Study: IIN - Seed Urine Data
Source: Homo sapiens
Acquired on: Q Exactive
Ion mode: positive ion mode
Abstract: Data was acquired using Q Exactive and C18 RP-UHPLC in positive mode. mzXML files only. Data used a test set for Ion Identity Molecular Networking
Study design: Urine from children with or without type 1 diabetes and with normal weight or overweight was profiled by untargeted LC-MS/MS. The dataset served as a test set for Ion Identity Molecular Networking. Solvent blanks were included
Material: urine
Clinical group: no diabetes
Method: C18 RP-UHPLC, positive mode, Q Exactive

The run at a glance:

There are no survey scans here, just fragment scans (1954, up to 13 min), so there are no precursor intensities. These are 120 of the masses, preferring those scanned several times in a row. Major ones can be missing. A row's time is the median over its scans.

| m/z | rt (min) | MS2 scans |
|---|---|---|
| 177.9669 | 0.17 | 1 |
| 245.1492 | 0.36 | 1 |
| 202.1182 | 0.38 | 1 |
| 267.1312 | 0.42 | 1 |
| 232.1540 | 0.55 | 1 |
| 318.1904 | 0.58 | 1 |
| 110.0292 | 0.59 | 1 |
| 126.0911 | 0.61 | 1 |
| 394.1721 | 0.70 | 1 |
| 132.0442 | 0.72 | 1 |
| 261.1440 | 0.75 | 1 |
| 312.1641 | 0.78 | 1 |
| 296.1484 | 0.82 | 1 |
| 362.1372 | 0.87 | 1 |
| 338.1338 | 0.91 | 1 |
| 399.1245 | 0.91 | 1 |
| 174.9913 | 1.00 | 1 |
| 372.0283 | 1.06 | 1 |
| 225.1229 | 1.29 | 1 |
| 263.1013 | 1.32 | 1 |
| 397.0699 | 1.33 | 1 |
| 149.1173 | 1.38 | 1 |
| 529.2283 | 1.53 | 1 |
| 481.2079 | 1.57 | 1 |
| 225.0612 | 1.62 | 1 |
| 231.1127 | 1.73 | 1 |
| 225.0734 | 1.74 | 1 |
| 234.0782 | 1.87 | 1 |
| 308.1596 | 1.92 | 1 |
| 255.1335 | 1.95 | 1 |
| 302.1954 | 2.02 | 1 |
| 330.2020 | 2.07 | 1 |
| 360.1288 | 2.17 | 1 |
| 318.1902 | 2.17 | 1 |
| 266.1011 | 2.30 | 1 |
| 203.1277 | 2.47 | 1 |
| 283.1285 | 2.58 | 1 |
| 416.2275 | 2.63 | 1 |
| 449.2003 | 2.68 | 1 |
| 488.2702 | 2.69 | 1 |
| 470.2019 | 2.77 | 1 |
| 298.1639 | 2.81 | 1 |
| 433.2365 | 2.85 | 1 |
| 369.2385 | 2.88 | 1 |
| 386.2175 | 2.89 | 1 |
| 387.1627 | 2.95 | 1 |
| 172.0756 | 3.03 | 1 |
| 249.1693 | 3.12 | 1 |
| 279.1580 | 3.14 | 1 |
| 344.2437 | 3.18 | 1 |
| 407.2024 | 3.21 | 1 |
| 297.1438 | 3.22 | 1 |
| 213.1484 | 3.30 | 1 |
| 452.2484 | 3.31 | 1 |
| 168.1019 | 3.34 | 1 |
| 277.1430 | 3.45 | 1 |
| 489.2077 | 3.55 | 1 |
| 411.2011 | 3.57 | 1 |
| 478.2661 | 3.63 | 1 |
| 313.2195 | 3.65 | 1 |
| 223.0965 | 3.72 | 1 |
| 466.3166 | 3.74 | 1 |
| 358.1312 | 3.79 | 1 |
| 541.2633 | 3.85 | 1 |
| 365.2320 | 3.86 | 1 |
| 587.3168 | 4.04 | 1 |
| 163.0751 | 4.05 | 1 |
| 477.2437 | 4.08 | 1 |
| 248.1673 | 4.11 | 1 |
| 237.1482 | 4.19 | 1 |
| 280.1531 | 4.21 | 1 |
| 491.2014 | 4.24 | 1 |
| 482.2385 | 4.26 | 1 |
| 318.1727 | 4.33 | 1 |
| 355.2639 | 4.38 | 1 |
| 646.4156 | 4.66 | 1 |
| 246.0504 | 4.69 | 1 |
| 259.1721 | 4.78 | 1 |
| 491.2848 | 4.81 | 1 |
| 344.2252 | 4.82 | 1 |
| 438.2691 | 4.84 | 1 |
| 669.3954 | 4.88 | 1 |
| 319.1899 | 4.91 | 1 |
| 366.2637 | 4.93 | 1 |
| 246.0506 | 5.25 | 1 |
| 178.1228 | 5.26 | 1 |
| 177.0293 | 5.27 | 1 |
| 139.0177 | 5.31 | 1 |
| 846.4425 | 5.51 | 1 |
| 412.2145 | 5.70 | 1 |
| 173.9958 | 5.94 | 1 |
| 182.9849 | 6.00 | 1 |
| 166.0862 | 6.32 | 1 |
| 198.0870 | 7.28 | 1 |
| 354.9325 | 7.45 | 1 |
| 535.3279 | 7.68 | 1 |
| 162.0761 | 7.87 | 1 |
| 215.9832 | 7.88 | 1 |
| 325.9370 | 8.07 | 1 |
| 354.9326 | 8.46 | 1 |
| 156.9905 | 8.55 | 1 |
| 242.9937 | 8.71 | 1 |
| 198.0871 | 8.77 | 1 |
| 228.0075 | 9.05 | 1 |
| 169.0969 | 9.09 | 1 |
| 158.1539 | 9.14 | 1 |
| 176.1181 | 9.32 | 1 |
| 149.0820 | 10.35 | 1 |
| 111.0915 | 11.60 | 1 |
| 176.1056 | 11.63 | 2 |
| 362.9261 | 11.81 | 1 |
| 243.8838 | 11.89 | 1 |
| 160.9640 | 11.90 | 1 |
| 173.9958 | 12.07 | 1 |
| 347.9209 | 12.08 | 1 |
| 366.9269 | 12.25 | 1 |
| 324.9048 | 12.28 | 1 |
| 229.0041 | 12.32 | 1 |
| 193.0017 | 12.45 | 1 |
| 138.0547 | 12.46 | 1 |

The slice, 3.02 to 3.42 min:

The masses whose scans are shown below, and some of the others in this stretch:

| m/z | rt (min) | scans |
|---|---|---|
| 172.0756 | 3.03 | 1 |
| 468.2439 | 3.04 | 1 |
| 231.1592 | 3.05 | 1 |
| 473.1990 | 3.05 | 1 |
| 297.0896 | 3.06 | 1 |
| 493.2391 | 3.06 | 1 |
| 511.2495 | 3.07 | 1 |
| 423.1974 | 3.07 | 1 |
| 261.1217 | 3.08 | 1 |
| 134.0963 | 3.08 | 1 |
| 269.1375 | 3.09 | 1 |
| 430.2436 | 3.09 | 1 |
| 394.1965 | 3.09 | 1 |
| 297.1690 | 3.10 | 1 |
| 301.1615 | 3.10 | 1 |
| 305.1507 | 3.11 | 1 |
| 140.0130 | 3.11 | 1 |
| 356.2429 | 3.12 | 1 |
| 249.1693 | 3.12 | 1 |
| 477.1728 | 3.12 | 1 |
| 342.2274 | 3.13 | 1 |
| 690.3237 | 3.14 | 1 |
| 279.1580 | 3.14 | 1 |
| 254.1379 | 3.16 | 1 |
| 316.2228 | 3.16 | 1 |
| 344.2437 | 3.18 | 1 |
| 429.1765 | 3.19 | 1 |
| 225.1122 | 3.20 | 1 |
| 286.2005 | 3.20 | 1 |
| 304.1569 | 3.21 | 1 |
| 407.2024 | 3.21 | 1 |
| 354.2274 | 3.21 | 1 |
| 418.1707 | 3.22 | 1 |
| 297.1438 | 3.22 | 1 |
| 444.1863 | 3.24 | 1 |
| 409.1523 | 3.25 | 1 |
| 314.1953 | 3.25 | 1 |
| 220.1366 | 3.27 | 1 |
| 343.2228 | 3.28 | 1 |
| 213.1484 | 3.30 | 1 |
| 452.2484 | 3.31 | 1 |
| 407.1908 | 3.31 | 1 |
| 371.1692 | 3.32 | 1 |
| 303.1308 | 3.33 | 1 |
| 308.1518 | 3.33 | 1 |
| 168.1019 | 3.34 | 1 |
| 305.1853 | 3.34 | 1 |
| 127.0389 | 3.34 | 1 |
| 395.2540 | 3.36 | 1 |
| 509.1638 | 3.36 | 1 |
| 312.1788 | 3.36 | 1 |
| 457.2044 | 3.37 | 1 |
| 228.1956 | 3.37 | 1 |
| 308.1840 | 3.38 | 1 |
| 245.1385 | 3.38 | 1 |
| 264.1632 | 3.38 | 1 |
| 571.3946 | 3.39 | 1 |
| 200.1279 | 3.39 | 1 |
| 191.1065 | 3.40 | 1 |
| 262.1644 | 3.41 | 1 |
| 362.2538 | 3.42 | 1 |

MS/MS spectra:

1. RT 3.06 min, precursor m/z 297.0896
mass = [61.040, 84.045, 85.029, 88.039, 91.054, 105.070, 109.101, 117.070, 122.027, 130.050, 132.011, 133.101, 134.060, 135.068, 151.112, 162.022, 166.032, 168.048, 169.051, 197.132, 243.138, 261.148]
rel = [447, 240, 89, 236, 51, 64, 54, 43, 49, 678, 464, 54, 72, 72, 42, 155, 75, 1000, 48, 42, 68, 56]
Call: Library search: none. Ranked ion formulas (unconfirmed): C13H17N2O4S+ 0.59. The first would be C13H16N2O4S as [M+H]+. Under C13H17N2O4S+: assigned product ions: 168.048 C8H10NOS+, 166.032 C8H8NOS+, 162.022 C5H8NO3S+, 151.112 C10H15O+, 134.060 C8H8NO+, 133.101 C10H13+, 132.011 C4H6NO2S+, 130.050 C5H8NO3+, 122.027 C3H8NO2S+, 117.070 C9H9+, 109.101 C8H13+, 105.070 C8H9+, 91.054 C7H7+, 88.039 C3H6NO2+, 85.029 C4H5O2+, 84.045 C4H6NO+. Precursor loses C5H7NO3 to 168.048.

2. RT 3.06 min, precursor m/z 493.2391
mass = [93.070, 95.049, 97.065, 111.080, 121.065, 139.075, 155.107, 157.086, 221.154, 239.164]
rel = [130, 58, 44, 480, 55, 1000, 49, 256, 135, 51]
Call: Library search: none. No confident formula. By mass alone: 157.086 C8H13O3+, 121.065 C8H9O+, 111.080 C7H11O+, 95.049 C6H7O+, 93.070 C7H9+.

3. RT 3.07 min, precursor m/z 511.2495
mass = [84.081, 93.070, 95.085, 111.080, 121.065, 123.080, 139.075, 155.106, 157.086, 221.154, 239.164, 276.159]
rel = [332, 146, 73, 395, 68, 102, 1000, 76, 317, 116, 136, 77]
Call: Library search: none. Ranked ion formulas (unconfirmed): C21H39N2O12+ 0.75. Under C21H39N2O12+: assigned ions: 276.159 C16H22NO3+, 239.164 C14H23O3+, 221.154 C14H21O2+, 157.086 C8H13O3+, 155.106 C9H15O2+, 139.075 C8H11O2+, 123.080 C8H11O+, 121.065 C8H9O+, 111.080 C7H11O+, 95.085 C7H11+, 93.070 C7H9+, 84.081 C5H10N+.

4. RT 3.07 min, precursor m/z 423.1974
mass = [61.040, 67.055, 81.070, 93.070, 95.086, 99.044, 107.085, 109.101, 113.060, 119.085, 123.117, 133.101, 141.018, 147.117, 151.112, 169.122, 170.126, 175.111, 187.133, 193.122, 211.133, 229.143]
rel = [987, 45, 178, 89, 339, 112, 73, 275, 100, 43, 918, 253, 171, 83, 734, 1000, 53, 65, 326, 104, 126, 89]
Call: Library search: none. Ranked ion formulas (unconfirmed): C17H31N2O10+ 0.47. By mass alone: 169.122 C10H17O2+, 151.112 C10H15O+, 147.117 C11H15+, 133.101 C10H13+, 123.117 C9H15+, 113.060 C6H9O2+, 109.101 C8H13+, 107.085 C8H11+, 99.044 C5H7O2+, 95.086 C7H11+, 93.070 C7H9+, 81.070 C6H9+.

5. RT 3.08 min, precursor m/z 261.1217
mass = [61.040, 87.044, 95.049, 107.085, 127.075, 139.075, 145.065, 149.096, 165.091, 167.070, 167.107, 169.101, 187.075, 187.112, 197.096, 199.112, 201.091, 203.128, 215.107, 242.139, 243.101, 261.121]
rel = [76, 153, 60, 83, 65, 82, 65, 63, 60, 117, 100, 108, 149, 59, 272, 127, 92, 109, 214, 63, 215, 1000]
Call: Ion formula probably C12H16F3N2O+. This spectrum alone may not be enough to confirm it. Much of the strong signal is not assigned to this ion.

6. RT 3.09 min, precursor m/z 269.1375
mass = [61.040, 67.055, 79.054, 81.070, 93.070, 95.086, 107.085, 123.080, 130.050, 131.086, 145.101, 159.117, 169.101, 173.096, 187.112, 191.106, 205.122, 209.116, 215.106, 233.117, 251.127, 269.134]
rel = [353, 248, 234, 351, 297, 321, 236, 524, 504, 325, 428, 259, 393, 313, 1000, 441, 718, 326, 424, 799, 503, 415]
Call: Ion formula probably C14H21O5+. Confidence 0.81.
Peak formulas, by exact mass:
- 67.055: C5H7+
- 79.054: C6H7+
- 81.070: C6H9+
- 93.070: C7H9+
- 95.086: C7H11+
- 107.085: C8H11+
- 123.080: C8H11O+
- 131.086: C10H11+
- 145.101: C11H13+
- 159.117: C12H15+
- 169.101: C13H13+
- 173.096: C12H13O+
- 187.112: C13H15O+
- 191.106: C12H15O2+ (C2H6O3 lost)
- 205.122: C13H17O2+ (CH2O2 + H2O lost)
- 209.116: C12H17O3+ (C2H4O2 lost)
- 215.106: C14H15O2+ (3 H2O lost)
- 233.117: C14H17O3+ (2 H2O lost)
- 251.127: C14H19O4+ (H2O lost)

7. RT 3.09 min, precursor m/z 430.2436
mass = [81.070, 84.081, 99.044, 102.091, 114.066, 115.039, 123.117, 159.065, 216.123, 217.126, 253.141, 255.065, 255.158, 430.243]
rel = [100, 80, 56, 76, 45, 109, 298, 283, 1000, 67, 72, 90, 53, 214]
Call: Likely COC(=O)CCC(=O)OCCN1C(C)(C)CC(OC(=O)CCC(=O)OC)CC1(C)C (C21H35NO8, [M+H]+). Confidence 0.76. Likely class: Carboxylic acids and derivatives.
Peak formulas, by exact mass:
- 81.070: C6H9+
- 84.081: C5H10N+ tetrahydropyridinium (piperidine type)
- 99.044: C5H7O2+
- 102.091: C5H12NO+
- 115.039: C5H7O3+ (*C(=O)CCC(=O)OC)
- 123.117: C9H15+
- 159.065: C7H11O4+ (*CCOC(=O)CCC(=O)OC)
- 216.123: C10H18NO4+
- 430.243: C21H36NO8+ (precursor)
Structure candidates for C21H35NO8 [M+H]+, most likely first:
- 0.76 COC(=O)CCC(=O)OCCN1C(C)(C)CC(OC(=O)CCC(=O)OC)CC1(C)C
- 0.24 something else

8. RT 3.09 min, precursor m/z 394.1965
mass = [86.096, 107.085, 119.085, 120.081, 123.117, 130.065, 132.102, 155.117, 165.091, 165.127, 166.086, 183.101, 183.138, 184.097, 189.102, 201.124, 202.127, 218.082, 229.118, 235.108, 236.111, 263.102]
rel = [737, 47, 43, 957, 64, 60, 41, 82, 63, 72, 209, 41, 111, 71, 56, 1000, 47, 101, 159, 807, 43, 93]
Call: [M+H]+ of C19H27N3O6; a weak lead is Leu-Phe-Asp, CC(C)CC(N)C(=O)NC(Cc1ccccc1)C(=O)NC(CC(=O)O)C(=O)O or something close to it. Confidence 0.52.
Peak formulas, by exact mass:
- 86.096: C5H12N+
- 107.085: C8H11+
- 119.085: C9H11+
- 120.081: C8H10N+
- 123.117: C9H15+
- 130.065: C9H8N+
- 132.102: C6H14NO2+
- 155.117: C8H15N2O+
- 165.091: C10H13O2+
- 165.127: C11H17O+
- 166.086: C9H12NO2+
- 183.101: C10H15O3+
- 183.138: C11H19O2+
- 184.097: C9H14NO3+
- 189.102: C11H13N2O+
- 201.124: C9H17N2O3+
- 218.082: C12H12NO3+
- 229.118: C10H17N2O4+
- 235.108: C12H15N2O3+
- 263.102: C13H15N2O4+

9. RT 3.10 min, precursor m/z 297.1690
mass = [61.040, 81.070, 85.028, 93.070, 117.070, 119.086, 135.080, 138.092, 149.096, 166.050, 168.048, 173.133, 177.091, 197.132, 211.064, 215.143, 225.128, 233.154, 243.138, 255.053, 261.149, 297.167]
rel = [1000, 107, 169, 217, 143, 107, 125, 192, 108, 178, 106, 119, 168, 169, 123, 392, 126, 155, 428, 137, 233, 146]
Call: Ion formula probably C16H25O5+. Another ion of the same compound would help confirm this. Confidence 0.87.
Peak formulas, by exact mass:
- 81.070: C6H9+
- 85.028: C4H5O2+
- 93.070: C7H9+
- 117.070: C9H9+
- 119.086: C9H11+
- 135.080: C9H11O+
- 149.096: C10H13O+
- 173.133: C13H17+
- 177.091: C11H13O2+
- 197.132: C15H17+
- 215.143: C15H19O+
- 225.128: C16H17O+
- 233.154: C15H21O2+ (CH2O2 + H2O lost)
- 243.138: C16H19O2+ (3 H2O lost)
- 261.149: C16H21O3+ (2 H2O lost)
- 297.167: C16H25O5+ (precursor)

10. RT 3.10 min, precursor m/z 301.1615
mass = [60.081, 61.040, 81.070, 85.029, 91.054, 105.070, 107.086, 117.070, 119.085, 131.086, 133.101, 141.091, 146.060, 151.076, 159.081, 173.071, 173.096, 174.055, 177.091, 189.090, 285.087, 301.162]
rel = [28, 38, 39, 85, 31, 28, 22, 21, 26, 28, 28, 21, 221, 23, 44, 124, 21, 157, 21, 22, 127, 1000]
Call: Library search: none. No confident formula. By mass alone: 133.101 C10H13+, 131.086 C10H11+, 119.085 C9H11+, 117.070 C9H9+, 107.086 C8H11+, 105.070 C8H9+, 91.054 C7H7+, 85.029 C4H5O2+, 81.070 C6H9+, 60.081 C3H10N+. Commonly read as 85.029 (the acylcarnitine marker), though other structures fit.

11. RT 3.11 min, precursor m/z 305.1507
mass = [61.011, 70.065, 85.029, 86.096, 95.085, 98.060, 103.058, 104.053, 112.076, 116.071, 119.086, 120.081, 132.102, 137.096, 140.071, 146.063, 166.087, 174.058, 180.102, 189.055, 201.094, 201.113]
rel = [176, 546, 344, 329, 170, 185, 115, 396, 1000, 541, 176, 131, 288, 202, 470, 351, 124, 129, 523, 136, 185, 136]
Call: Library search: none. No confident formula. By mass alone: 166.087 C9H12NO2+, 140.071 C7H10NO2+, 137.096 C9H13O+, 132.102 C6H14NO2+, 120.081 C8H10N+, 119.086 C9H11+, 116.071 C5H10NO2+, 112.076 C6H10NO+, 98.060 C5H8NO+, 95.085 C7H11+, 86.096 C5H12N+, 85.029 C4H5O2+, 70.065 C4H8N+. Commonly read as 86.096 (leucine or isoleucine immonium), 70.065 (proline immonium), though other structures fit.

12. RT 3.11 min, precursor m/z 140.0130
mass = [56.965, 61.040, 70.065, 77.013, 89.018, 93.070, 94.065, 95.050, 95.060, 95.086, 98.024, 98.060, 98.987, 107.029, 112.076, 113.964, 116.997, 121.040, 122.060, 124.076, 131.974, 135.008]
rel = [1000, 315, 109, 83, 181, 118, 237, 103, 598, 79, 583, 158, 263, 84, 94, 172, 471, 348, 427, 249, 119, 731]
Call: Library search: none. No confident formula.

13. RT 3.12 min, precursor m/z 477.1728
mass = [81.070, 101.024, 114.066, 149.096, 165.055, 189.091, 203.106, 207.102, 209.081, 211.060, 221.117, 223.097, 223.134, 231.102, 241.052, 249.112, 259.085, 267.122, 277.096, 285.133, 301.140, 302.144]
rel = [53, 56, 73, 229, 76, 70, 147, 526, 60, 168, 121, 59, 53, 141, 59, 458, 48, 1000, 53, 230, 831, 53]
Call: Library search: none. No confident formula. Precursor loses C6H8O6 to 301.140. By mass alone: 149.096 C10H13O+, 101.024 C4H5O3+, 81.070 C6H9+.

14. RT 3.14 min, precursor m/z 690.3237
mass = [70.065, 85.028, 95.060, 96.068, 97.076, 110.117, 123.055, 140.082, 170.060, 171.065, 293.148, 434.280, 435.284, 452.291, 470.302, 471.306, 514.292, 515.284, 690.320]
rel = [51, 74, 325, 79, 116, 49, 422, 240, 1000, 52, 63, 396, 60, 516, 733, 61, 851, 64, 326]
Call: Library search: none. No confident formula. Precursor loses C6H8O6 to 514.292. By mass alone: 140.082 C6H10N3O+, 123.055 C6H7N2O+, 97.076 C5H9N2+, 95.060 C5H7N2+, 85.028 C4H5O2+, 70.065 C4H8N+.

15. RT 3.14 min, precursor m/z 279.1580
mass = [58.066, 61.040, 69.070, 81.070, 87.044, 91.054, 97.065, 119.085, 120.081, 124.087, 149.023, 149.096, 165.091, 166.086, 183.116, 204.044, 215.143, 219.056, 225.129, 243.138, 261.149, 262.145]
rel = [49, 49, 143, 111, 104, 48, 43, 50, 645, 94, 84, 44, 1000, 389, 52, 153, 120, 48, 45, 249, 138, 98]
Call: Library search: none. Ranked ion formulas (unconfirmed): C10H24N4O3P+ 0.22; C11H24ClN4O2+ 0.10. Precursor loses H2O to 261.149, 2 H2O to 243.138, CH2O2 + H2O to 215.143. By mass alone: 120.081 C8H10N+, 119.085 C9H11+, 87.044 C4H7O2+, 81.070 C6H9+, 69.070 C5H9+. Commonly read as 120.081 (phenylalanine immonium), though other structures fit.

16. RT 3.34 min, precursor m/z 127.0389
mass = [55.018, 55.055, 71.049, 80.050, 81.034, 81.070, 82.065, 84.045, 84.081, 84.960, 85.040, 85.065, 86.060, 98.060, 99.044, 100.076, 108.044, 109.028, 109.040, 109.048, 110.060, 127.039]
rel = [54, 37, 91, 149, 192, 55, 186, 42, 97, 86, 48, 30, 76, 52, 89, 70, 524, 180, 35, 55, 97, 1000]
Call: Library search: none. No confident formula. Precursor loses H2O to 109.028, CO to 99.044, CH2O2 to 81.034. By mass alone: 109.028 C6H5O2+, 99.044 C5H7O2+, 85.040 C3H5N2O+, 81.034 C5H5O+, 71.049 C4H7O+, 55.055 C4H7+, 55.018 C3H3O+.

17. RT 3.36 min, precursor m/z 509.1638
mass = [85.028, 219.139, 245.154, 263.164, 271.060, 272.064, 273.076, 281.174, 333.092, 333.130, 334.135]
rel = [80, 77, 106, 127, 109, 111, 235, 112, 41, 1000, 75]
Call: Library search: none. Ranked ion formulas (unconfirmed): C18H30N4O11P+ 0.10. Precursor loses C6H8O6 to 333.130. By mass alone: 85.028 C4H5O2+.

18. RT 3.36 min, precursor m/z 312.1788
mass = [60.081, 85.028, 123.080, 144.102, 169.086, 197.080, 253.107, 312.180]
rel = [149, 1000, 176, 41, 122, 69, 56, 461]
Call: Ion formula probably C16H26NO5+. Confidence 0.74.
Peak formulas, by exact mass:
- 60.081: C3H10N+
- 85.028: C4H5O2+
- 123.080: C8H11O+
- 144.102: C7H14NO2+
- 169.086: C9H13O3+
- 197.080: C10H13O4+
- 253.107: C13H17O5+ (C3H9N lost)
- 312.180: C16H26NO5+ (precursor)

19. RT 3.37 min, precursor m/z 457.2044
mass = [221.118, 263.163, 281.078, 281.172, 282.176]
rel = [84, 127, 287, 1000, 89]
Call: C20H34NaO10+; most likely C20H34O10 as [M+Na]+. No structure assigned. Another ion of the same compound would help confirm this. Confidence 0.72.
Peak formulas, by exact mass:
- 221.118: C13H17O3+
- 263.163: C16H23O3+
- 281.172: C14H26NaO4+

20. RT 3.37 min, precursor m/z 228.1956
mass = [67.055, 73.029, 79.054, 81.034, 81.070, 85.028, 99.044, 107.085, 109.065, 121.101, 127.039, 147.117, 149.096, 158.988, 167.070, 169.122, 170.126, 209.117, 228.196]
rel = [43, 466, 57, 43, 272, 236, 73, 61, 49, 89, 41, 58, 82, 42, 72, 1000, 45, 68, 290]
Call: C13H26NO2+; most likely C13H26NO2 as [M]+. No structure assigned. Confidence 0.89.
Peak formulas, by exact mass:
- 67.055: C5H7+
- 73.029: C3H5O2+
- 79.054: C6H7+
- 81.034: C5H5O+
- 81.070: C6H9+
- 85.028: C4H5O2+
- 99.044: C5H7O2+
- 107.085: C8H11+
- 109.065: C7H9O+
- 121.101: C9H13+
- 147.117: C11H15+
- 169.122: C10H17O2+ (C3H9N lost)
- 228.196: C13H26NO2+ (precursor)

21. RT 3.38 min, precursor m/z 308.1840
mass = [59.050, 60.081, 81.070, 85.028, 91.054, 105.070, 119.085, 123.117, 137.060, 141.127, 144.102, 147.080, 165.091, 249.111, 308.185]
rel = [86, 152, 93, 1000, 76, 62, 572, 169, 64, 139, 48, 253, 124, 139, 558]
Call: C17H26NO4+; most likely C17H25NO4 as [M+H]+. No structure assigned. Confidence 0.73.
Peak formulas, by exact mass:
- 59.050: C3H7O+
- 60.081: C3H10N+
- 81.070: C6H9+
- 85.028: C4H5O2+
- 91.054: C7H7+
- 105.070: C8H9+
- 119.085: C9H11+
- 123.117: C9H15+
- 137.060: C8H9O2+
- 141.127: C9H17O+
- 144.102: C7H14NO2+
- 147.080: C10H11O+
- 165.091: C10H13O2+
- 308.185: C17H26NO4+ (precursor)

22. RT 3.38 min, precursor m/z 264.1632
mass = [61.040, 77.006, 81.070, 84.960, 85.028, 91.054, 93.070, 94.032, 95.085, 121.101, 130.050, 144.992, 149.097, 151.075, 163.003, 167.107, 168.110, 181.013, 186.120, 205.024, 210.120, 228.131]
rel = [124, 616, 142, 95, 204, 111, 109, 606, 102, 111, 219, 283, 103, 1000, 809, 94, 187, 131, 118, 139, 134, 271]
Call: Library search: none. No confident formula.

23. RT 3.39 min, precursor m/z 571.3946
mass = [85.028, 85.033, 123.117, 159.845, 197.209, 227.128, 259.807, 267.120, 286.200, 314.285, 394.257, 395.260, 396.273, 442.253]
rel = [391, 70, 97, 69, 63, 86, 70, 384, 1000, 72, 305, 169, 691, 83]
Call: The ion is C30H55N2O8+. This scan alone may not settle the call. Confidence 0.96.
Peak formulas, by exact mass:
- 85.028: C4H5O2+
- 123.117: C9H15+
- 227.128: C12H19O4+
- 286.200: C15H28NO4+
- 314.285: C22H36N+
- 394.257: C22H36NO5+
- 396.273: C22H38NO5+

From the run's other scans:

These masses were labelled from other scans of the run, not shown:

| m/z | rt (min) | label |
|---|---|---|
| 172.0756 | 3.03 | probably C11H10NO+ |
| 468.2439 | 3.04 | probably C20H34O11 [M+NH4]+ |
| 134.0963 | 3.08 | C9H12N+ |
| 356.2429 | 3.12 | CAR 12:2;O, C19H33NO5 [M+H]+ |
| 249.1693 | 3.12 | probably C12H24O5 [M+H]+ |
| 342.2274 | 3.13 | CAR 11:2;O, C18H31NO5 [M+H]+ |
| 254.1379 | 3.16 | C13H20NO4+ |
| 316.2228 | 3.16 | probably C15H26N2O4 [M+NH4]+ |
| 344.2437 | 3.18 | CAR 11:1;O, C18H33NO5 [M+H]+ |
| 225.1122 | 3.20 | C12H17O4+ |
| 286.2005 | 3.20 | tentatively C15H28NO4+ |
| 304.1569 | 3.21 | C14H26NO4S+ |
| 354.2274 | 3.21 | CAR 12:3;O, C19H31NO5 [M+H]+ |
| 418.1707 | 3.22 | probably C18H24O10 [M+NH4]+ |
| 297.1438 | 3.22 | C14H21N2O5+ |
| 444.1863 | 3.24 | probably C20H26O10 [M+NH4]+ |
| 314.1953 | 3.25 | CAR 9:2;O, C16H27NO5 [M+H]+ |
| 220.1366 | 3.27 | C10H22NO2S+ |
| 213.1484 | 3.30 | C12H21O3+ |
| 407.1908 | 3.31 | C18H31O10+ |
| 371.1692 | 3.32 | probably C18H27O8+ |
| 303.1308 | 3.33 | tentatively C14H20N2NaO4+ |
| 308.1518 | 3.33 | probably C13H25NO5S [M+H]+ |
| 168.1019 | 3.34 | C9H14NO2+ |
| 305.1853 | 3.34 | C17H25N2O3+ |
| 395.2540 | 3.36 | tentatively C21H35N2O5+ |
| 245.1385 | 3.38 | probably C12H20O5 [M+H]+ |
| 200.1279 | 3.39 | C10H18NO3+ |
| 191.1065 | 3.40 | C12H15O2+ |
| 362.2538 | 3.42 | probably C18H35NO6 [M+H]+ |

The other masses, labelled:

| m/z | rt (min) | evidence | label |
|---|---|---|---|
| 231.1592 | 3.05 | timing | probably [M+H-H2O]+ of the molecule that gives 249.1693 (C12H24O5) |
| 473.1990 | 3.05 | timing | probably [M+Na]+ of the molecule that gives 468.2439 (C20H34O11) |
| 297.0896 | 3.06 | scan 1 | not assigned |
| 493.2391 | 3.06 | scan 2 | not assigned |
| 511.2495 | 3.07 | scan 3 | not assigned |
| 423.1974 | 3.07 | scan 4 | not assigned |
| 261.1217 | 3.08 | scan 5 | tentatively C12H16F3N2O+ (the spectrum may be mixed) |
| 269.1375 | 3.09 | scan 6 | tentatively C14H21O5+ |
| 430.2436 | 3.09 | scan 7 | likely COC(=O)CCC(=O)OCCN1C(C)(C)CC(OC(=O)CCC(=O)OC)CC1(C)C, C21H35NO8 [M+H]+, usually a lab contaminant |
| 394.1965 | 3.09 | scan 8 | tentatively Leu-Phe-Asp or an isomer, C19H27N3O6 [M+H]+ |
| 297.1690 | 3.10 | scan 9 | tentatively C16H25O5+ |
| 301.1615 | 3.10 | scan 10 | not assigned |
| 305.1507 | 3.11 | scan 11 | not assigned |
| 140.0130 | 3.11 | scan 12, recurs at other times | not assigned (perhaps background, or a peak's tail) |
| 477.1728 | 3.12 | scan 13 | not assigned |
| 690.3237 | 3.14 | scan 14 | not assigned |
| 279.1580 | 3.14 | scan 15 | not assigned |
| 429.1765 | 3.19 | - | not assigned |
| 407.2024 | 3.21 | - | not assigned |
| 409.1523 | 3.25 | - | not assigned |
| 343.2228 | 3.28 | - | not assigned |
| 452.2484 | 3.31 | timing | probably [M+NH4]+ of the molecule that gives 457.2044 (C20H34O10) |
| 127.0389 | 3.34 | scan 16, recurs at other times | not assigned (perhaps background, or a peak's tail) |
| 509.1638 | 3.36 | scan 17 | not assigned |
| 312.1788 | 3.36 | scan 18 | tentatively C16H26NO5+ |
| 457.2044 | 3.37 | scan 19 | probably C20H34O10 [M+Na]+ |
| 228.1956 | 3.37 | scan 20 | probably C13H26NO2 [M]+ |
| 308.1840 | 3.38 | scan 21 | probably C17H25NO4 [M+H]+ |
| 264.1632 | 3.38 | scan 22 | not assigned |
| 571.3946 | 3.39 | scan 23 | probably C30H55N2O8+ |
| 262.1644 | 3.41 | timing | probably [M+NH4]+ of the molecule that gives 245.1385 (C12H20O5) |

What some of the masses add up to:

- At 3.04 min, 2 masses probably come from one molecule, C20H34O11: 468.2439 [M+NH4]+ and 473.1990 [M+Na]+.
- At 3.12 min, 2 masses probably come from one molecule, C12H24O5: 249.1693 [M+H]+ and 231.1592 [M+H-H2O]+.
- At 3.37 min, 2 masses probably come from one molecule, C20H34O10: 457.2044 [M+Na]+ and 452.2484 [M+NH4]+.
- At 3.38 min, 2 masses probably come from one molecule, C12H20O5: 245.1385 [M+H]+ and 262.1644 [M+NH4]+.